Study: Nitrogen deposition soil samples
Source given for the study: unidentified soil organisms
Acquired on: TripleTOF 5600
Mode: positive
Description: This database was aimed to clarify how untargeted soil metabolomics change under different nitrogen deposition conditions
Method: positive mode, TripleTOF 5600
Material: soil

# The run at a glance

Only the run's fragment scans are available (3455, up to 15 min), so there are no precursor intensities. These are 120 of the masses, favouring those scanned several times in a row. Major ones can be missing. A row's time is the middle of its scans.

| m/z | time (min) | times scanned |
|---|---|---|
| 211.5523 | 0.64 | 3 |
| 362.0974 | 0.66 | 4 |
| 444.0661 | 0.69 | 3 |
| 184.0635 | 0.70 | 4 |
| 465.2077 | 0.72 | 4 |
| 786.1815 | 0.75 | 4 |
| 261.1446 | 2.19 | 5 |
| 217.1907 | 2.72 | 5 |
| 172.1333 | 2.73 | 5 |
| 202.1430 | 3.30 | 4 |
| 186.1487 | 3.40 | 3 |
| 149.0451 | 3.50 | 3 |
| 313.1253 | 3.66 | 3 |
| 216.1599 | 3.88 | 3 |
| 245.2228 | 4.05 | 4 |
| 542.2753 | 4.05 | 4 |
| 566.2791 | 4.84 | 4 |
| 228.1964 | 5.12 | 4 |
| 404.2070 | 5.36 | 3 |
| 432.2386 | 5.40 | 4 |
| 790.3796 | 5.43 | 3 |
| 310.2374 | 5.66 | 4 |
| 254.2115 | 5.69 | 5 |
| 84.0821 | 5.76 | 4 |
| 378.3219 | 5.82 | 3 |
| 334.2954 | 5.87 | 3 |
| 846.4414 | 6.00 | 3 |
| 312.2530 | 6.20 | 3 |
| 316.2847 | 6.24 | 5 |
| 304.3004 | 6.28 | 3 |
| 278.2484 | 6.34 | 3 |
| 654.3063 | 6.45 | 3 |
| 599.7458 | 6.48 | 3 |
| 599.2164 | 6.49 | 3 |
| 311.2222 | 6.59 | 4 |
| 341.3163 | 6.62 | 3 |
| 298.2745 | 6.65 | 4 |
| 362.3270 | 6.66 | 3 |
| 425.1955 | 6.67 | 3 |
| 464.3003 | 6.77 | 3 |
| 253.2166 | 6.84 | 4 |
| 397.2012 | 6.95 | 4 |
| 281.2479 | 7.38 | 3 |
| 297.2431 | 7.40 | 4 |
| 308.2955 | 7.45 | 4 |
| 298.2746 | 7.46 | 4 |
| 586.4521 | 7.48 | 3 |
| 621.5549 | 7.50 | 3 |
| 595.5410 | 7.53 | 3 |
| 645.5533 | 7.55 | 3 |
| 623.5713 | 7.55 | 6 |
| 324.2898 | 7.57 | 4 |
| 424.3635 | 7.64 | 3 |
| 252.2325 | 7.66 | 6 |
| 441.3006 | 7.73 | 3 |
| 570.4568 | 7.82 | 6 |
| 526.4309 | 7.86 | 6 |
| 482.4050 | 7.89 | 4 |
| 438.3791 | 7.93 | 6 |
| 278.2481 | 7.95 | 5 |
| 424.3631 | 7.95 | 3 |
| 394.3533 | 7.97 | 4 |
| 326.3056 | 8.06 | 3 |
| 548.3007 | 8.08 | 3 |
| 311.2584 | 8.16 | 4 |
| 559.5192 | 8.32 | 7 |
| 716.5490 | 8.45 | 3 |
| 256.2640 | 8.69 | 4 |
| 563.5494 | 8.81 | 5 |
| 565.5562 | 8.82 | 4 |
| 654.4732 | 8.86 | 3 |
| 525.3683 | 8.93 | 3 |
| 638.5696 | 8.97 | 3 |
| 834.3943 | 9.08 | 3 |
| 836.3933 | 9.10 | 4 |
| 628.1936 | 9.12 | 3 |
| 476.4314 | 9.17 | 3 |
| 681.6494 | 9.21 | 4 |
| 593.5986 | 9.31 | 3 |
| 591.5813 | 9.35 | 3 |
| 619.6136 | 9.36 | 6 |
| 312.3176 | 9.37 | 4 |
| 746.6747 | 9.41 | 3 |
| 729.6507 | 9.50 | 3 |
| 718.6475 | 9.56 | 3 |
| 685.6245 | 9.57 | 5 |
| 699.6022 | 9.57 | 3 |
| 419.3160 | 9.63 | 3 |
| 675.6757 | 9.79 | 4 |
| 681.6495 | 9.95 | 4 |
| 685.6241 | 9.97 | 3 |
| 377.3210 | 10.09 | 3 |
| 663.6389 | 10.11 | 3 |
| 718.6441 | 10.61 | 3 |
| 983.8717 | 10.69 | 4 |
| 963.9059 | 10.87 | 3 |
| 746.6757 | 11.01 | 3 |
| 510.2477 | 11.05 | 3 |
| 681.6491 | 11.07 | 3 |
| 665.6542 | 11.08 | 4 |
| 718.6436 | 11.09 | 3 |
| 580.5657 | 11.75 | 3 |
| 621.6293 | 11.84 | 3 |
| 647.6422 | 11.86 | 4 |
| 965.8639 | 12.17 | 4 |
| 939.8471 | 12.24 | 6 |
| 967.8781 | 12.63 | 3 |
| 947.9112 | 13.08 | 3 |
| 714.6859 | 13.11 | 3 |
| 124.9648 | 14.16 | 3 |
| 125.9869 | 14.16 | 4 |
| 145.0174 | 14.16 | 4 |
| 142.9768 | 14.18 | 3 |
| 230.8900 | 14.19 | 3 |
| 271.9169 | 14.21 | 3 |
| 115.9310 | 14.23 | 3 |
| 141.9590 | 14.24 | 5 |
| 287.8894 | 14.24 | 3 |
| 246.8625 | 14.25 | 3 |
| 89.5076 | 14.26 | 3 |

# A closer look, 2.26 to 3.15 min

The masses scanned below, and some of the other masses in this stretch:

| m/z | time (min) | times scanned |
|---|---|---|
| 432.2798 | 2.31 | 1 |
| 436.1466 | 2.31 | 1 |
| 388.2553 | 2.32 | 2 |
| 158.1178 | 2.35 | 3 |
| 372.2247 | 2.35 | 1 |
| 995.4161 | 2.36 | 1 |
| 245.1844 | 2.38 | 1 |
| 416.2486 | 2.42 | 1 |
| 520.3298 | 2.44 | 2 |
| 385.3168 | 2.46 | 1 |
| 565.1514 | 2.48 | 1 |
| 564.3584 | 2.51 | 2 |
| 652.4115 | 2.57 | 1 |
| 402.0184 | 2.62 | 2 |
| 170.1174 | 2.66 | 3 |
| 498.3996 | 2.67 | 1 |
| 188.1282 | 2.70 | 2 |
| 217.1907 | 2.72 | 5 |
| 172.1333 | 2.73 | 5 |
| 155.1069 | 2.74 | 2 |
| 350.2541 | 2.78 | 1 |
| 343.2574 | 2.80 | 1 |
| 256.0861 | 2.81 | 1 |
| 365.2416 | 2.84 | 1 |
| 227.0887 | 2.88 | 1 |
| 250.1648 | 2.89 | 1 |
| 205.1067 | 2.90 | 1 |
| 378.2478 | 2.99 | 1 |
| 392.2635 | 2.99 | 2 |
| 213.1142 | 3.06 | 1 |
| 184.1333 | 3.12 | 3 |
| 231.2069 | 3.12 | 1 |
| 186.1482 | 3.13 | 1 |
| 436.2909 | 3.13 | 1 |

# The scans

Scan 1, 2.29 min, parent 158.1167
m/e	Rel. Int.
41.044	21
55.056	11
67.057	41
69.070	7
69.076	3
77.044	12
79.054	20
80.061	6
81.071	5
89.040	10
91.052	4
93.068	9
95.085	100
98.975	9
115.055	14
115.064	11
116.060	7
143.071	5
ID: Ion formula probably C8H16NO2+. Another ion of the same compound would help confirm this. Confidence 0.62.
Peak assignments: 69.070 C5H9+ (C3H7NO2 lost); 79.054 C6H7+; 81.071 C6H9+ (C2H7NO2 lost); 95.085 C7H11+ (CH5NO2 lost)

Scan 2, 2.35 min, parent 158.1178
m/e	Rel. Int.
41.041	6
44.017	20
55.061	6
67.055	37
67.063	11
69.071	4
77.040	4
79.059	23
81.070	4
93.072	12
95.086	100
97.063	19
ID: Composition C8H16NO2+; not identified further. Another ion of the same compound would help confirm this. Confidence 0.95.
Peak assignments: 67.055 C5H7+ (C3H9NO2 lost); 95.086 C7H11+ (CH5NO2 lost)

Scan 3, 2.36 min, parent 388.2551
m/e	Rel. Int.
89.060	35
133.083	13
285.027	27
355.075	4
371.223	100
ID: Composition C16H38NO9+; not identified further. This scan alone may not settle the call.

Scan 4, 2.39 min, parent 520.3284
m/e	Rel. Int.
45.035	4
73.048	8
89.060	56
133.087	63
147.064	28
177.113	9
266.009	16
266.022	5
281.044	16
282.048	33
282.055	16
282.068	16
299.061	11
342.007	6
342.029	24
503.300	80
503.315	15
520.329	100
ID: Ion formula probably C22H50NO12+. This scan alone may not settle the call.

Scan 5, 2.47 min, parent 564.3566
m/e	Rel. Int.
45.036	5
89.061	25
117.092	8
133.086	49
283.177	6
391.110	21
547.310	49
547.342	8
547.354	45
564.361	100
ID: Ion formula probably C24H54NO13+.

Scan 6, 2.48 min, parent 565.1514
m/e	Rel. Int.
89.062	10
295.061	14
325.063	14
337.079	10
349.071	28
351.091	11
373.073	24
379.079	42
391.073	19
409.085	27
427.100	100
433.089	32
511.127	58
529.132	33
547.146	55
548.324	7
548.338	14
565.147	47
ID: Level 3: C26H28O14 | [M+H]+ | Isoschaftoside or isomer | O=c1cc(-c2ccc(O)cc2)oc2c(C3OC(CO)C(O)C(O)C3O)c(O)c(C3OCC(O)C(O)C3O)c(O)c12 Ambiguous: Schaftoside (O=c1cc(-c2ccc(O)cc2)oc2c(C3OCC(O)C(O)C3O)c(O)c(C3OC(CO)C(O)C(O)C3O)c(O)c12) fits too. Class: Phenylpropanoids and polyketides / Flavonoids.
Peak assignments: 427.100 C22H19O9+ (C4H10O5 lost); 433.089 C24H17O8+; 511.127 C26H23O11+ (3 H2O lost); 529.132 C26H25O12+ (2 H2O lost); 547.146 C26H27O13+ (H2O lost)

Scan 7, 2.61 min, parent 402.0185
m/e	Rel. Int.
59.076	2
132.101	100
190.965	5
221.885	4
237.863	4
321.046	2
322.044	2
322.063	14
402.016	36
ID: Neutral losses: SO3 to 322.063.

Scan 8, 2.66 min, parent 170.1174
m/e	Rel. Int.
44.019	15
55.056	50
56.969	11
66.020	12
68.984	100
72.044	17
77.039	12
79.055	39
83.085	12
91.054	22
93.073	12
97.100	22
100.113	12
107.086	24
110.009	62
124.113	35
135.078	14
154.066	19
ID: Likely formula C9H15NO2 ([M+H]+, ion C9H16NO2+). Much of the strong signal is not assigned to this ion.

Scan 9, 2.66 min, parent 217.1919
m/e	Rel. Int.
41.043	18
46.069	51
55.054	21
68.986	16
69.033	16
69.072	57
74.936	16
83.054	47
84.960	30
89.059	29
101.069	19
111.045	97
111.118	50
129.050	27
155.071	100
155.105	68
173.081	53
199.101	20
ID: Low-mass fragments fit 111.118 C8H15+, 89.059 C4H9O2+, 55.054 C4H7+.

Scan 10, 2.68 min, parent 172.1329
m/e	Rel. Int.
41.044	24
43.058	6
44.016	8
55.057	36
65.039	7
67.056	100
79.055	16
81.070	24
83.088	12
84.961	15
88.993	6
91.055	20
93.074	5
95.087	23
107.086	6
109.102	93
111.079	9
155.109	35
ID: Composition C9H18NO2+; not identified further. Confidence 1.00.
Peak assignments: 65.039 C5H5+; 67.056 C5H7+ (C4H11NO2 lost); 79.055 C6H7+; 81.070 C6H9+ (C3H9NO2 lost); 91.055 C7H7+; 107.086 C8H11+; 109.102 C8H13+ (CH5NO2 lost); 111.079 C7H11O+ (C2H7NO lost)

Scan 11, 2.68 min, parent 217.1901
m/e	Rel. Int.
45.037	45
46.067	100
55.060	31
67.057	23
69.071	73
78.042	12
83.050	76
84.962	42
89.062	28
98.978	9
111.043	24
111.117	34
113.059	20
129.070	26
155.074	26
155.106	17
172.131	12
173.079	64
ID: Low-mass fragments fit 111.117 C8H15+.

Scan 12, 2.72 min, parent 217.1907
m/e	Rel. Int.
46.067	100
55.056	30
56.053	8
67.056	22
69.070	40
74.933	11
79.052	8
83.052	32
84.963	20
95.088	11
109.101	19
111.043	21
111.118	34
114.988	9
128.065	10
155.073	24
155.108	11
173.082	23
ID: Low-mass fragments fit 111.118 C8H15+, 69.070 C5H9+.

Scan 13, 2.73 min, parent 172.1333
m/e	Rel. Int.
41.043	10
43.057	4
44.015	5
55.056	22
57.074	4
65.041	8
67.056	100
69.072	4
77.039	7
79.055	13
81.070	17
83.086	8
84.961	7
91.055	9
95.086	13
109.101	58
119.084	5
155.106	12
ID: Composition C9H18NO2+; not identified further. Confidence 1.00.
Peak assignments: 67.056 C5H7+ (C4H11NO2 lost); 69.072 C5H9+ (C4H9NO2 lost); 77.039 C6H5+; 79.055 C6H7+; 81.070 C6H9+ (C3H9NO2 lost); 83.086 C6H11+ (C3H7NO2 lost); 91.055 C7H7+; 95.086 C7H11+ (C2H7NO2 lost); 109.101 C8H13+ (CH5NO2 lost); 119.084 C9H11+ (2 H2O + NH3 lost); 155.106 C9H15O2+ (NH3 lost)

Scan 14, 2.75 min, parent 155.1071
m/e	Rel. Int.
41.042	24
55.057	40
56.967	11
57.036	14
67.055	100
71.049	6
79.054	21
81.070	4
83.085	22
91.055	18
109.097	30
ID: Likely formula C9H14O2 ([M+H]+, ion C9H15O2+). Confidence 0.85.
Peak assignments: 67.055 C5H7+ (C4H8O2 lost); 71.049 C4H7O+ (C5H8O lost); 79.054 C6H7+ (C3H8O2 lost); 81.070 C6H9+ (C3H6O2 lost); 83.085 C6H11+ (C3H4O2 lost); 91.055 C7H7+

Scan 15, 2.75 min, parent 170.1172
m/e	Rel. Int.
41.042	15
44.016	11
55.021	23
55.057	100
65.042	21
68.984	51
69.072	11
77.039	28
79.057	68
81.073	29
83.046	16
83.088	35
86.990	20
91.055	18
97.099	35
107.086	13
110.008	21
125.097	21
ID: Composition C9H16NO2+; not identified further. This scan alone may not settle the call. Much of the strong signal is not assigned to this ion.

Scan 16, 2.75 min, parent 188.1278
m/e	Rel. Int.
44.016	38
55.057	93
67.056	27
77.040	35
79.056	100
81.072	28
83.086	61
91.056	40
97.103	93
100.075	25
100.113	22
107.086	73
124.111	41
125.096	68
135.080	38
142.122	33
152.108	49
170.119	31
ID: Likely formula C9H17NO3 ([M+H]+, ion C9H18NO3+). Confidence 0.95. Likely class: Fatty Acyls.
Possible structures for C9H17NO3 [M+H]+ (probability): 9-amino-9-oxononanoic acid, NC(=O)CCCCCCCC(=O)O 0.41; not listed 0.59
Peak assignments: 67.056 C5H7+ (C4H11NO3 lost); 79.056 C6H7+; 83.086 C6H11+ (C3H7NO3 lost); 91.056 C7H7+; 100.075 C5H10NO+ (C4H8O2 lost); 100.113 C6H14N+ (C3H4O3 lost); 107.086 C8H11+; 124.111 C8H14N+ (CH2O2 + H2O lost); 125.096 C8H13O+ (CH5NO2 lost); 135.080 C9H11O+ (2 H2O + NH3 lost); 142.122 C8H16NO+ (CH2O2 lost); 152.108 C9H14NO+ (2 H2O lost); 170.119 C9H16NO2+ (H2O lost)

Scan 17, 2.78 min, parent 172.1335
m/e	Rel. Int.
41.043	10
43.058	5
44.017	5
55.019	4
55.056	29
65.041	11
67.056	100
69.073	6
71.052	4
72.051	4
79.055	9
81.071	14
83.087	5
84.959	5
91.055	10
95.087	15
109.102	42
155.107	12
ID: Appears at about the same time as scan 14, and together they fit one molecule, C9H14O2, as [M+H]+ there and [M+NH4]+ here. The ion is then C9H18NO2+.

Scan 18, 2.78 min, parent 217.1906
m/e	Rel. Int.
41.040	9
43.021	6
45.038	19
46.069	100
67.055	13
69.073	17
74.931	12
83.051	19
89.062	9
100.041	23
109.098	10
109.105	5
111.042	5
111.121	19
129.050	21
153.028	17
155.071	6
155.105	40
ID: Low-mass fragments fit 41.040 C3H5+.

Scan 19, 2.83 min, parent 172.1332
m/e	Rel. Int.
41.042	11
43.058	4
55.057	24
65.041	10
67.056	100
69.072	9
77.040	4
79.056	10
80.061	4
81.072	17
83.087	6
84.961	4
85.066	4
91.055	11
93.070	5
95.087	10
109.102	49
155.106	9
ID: Appears at about the same time as scan 14, and together they fit one molecule, C9H14O2, as [M+H]+ there and [M+NH4]+ here. That would make the ion C9H18NO2+.
Peak assignments: 67.056 C5H7+ (C4H11NO2 lost); 79.056 C6H7+; 85.066 C5H9O+ (C4H9NO lost); 91.055 C7H7+; 93.070 C7H9+; 95.087 C7H11+ (C2H7NO2 lost); 109.102 C8H13+ (CH5NO2 lost); 155.106 C9H15O2+ (NH3 lost)

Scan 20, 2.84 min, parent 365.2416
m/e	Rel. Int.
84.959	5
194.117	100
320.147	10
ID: Ion formula probably C18H34N2NaO4+. Another ion of the same compound would help confirm this. Confidence 0.81.

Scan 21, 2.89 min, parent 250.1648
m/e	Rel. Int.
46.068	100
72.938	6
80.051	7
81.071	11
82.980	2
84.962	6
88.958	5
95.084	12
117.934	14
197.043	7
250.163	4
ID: Low-mass fragments fit 81.071 C6H9+, 80.051 C5H6N+.

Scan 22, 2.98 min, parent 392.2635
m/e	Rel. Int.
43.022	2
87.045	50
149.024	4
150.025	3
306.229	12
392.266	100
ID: Tentative formulas, best first: C19H38NO7+, score 0.58. Assuming C19H38NO7+: peaks explained: 306.229 C15H32NO5+, 149.024 C8H5O3+, 87.045 C4H7O2+.

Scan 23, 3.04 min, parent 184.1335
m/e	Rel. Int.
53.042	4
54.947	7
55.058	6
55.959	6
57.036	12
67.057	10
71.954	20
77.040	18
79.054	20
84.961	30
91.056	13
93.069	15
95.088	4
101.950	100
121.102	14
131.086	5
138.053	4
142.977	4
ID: Composition C10H18NO2+; not identified further. This scan alone may not settle the call. Much of the strong signal is not assigned to this ion.

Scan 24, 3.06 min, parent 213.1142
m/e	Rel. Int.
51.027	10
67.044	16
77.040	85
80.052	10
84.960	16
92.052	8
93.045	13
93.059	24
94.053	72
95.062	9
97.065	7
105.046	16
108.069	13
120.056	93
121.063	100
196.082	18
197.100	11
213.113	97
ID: [M+H]+ of C12H12N4. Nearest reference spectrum Chrysoidine G, Nc1ccc(N=Nc2ccccc2)c(N)c1; the fit is partial, so an isomer is as likely.
Peak assignments: 77.040 C6H5+ (C6H8N4 lost); 93.045 C5H5N2+ (C7H8N2 lost); 95.062 C5H7N2+ (C7H6N2 lost); 105.046 C6H5N2+ (C6H8N2 lost); 120.056 C6H6N3+ (C6H7N lost); 213.113 precursor

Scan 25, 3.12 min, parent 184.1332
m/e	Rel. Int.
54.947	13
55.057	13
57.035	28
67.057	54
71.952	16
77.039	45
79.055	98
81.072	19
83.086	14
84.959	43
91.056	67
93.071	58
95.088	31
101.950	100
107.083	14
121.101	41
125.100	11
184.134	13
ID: Composition C10H18NO2+; not identified further. Confidence 0.98.
Peak assignments: 57.035 C3H5O+ (C7H13NO lost); 77.039 C6H5+; 79.055 C6H7+ (C4H11NO2 lost); 83.086 C6H11+ (C4H7NO2 lost); 91.056 C7H7+; 93.071 C7H9+ (C3H9NO2 lost); 121.101 C9H13+ (CH5NO2 lost); 184.134 precursor

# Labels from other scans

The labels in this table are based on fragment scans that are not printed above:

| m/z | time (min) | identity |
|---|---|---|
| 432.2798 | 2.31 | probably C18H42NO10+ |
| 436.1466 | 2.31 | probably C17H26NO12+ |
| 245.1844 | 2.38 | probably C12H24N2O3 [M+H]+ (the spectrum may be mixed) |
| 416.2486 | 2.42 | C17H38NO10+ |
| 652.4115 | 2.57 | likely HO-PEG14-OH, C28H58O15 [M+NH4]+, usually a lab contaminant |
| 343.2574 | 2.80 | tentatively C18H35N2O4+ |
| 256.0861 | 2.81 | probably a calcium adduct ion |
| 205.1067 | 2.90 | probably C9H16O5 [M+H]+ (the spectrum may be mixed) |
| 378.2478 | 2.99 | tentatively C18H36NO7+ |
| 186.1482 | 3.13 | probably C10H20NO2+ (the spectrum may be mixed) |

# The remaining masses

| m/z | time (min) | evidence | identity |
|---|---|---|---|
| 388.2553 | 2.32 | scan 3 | probably C16H38NO9+ |
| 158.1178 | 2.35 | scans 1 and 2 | tentatively C8H16NO2+ |
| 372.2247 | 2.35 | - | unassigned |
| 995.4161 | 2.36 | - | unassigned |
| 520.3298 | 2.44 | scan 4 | tentatively C22H50NO12+ |
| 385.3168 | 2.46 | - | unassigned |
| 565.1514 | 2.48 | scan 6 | tentatively Isoschaftoside or an isomer, C26H28O14 [M+H]+ |
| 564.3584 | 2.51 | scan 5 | tentatively C24H54NO13+ |
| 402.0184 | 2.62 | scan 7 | unassigned |
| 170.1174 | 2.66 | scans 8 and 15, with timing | probably [M+H-H2O]+ of the molecule that gives 188.1282 (C9H17NO3) |
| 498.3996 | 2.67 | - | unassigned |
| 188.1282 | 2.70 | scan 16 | probably C9H17NO3 [M+H]+ |
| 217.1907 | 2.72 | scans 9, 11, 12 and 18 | unassigned |
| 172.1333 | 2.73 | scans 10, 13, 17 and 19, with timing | probably [M+NH4]+ of the molecule that gives 155.1069 (C9H14O2) |
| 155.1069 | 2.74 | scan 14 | probably C9H14O2 [M+H]+ |
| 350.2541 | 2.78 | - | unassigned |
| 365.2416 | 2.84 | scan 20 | tentatively C18H34N2NaO4+ |
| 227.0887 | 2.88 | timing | probably [M+Na]+ of the molecule that gives 205.1067 (C9H16O5) |
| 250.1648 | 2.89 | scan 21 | unassigned |
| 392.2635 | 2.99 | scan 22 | unassigned |
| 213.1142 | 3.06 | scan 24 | tentatively Chrysoidine G or an isomer, C12H12N4 [M+H]+ |
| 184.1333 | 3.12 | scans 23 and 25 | probably C10H18NO2+ (the spectrum may be mixed) |
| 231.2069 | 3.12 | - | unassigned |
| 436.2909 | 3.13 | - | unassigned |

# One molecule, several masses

- At 2.70 min, 2 masses probably come from one molecule, C9H17NO3: 188.1282 [M+H]+ and 170.1174 [M+H-H2O]+.
- At 2.74 min, 2 masses probably come from one molecule, C9H14O2: 155.1069 [M+H]+ and 172.1333 [M+NH4]+.
- At 2.90 min, 2 masses probably come from one molecule, C9H16O5: 205.1067 [M+H]+ and 227.0887 [M+Na]+.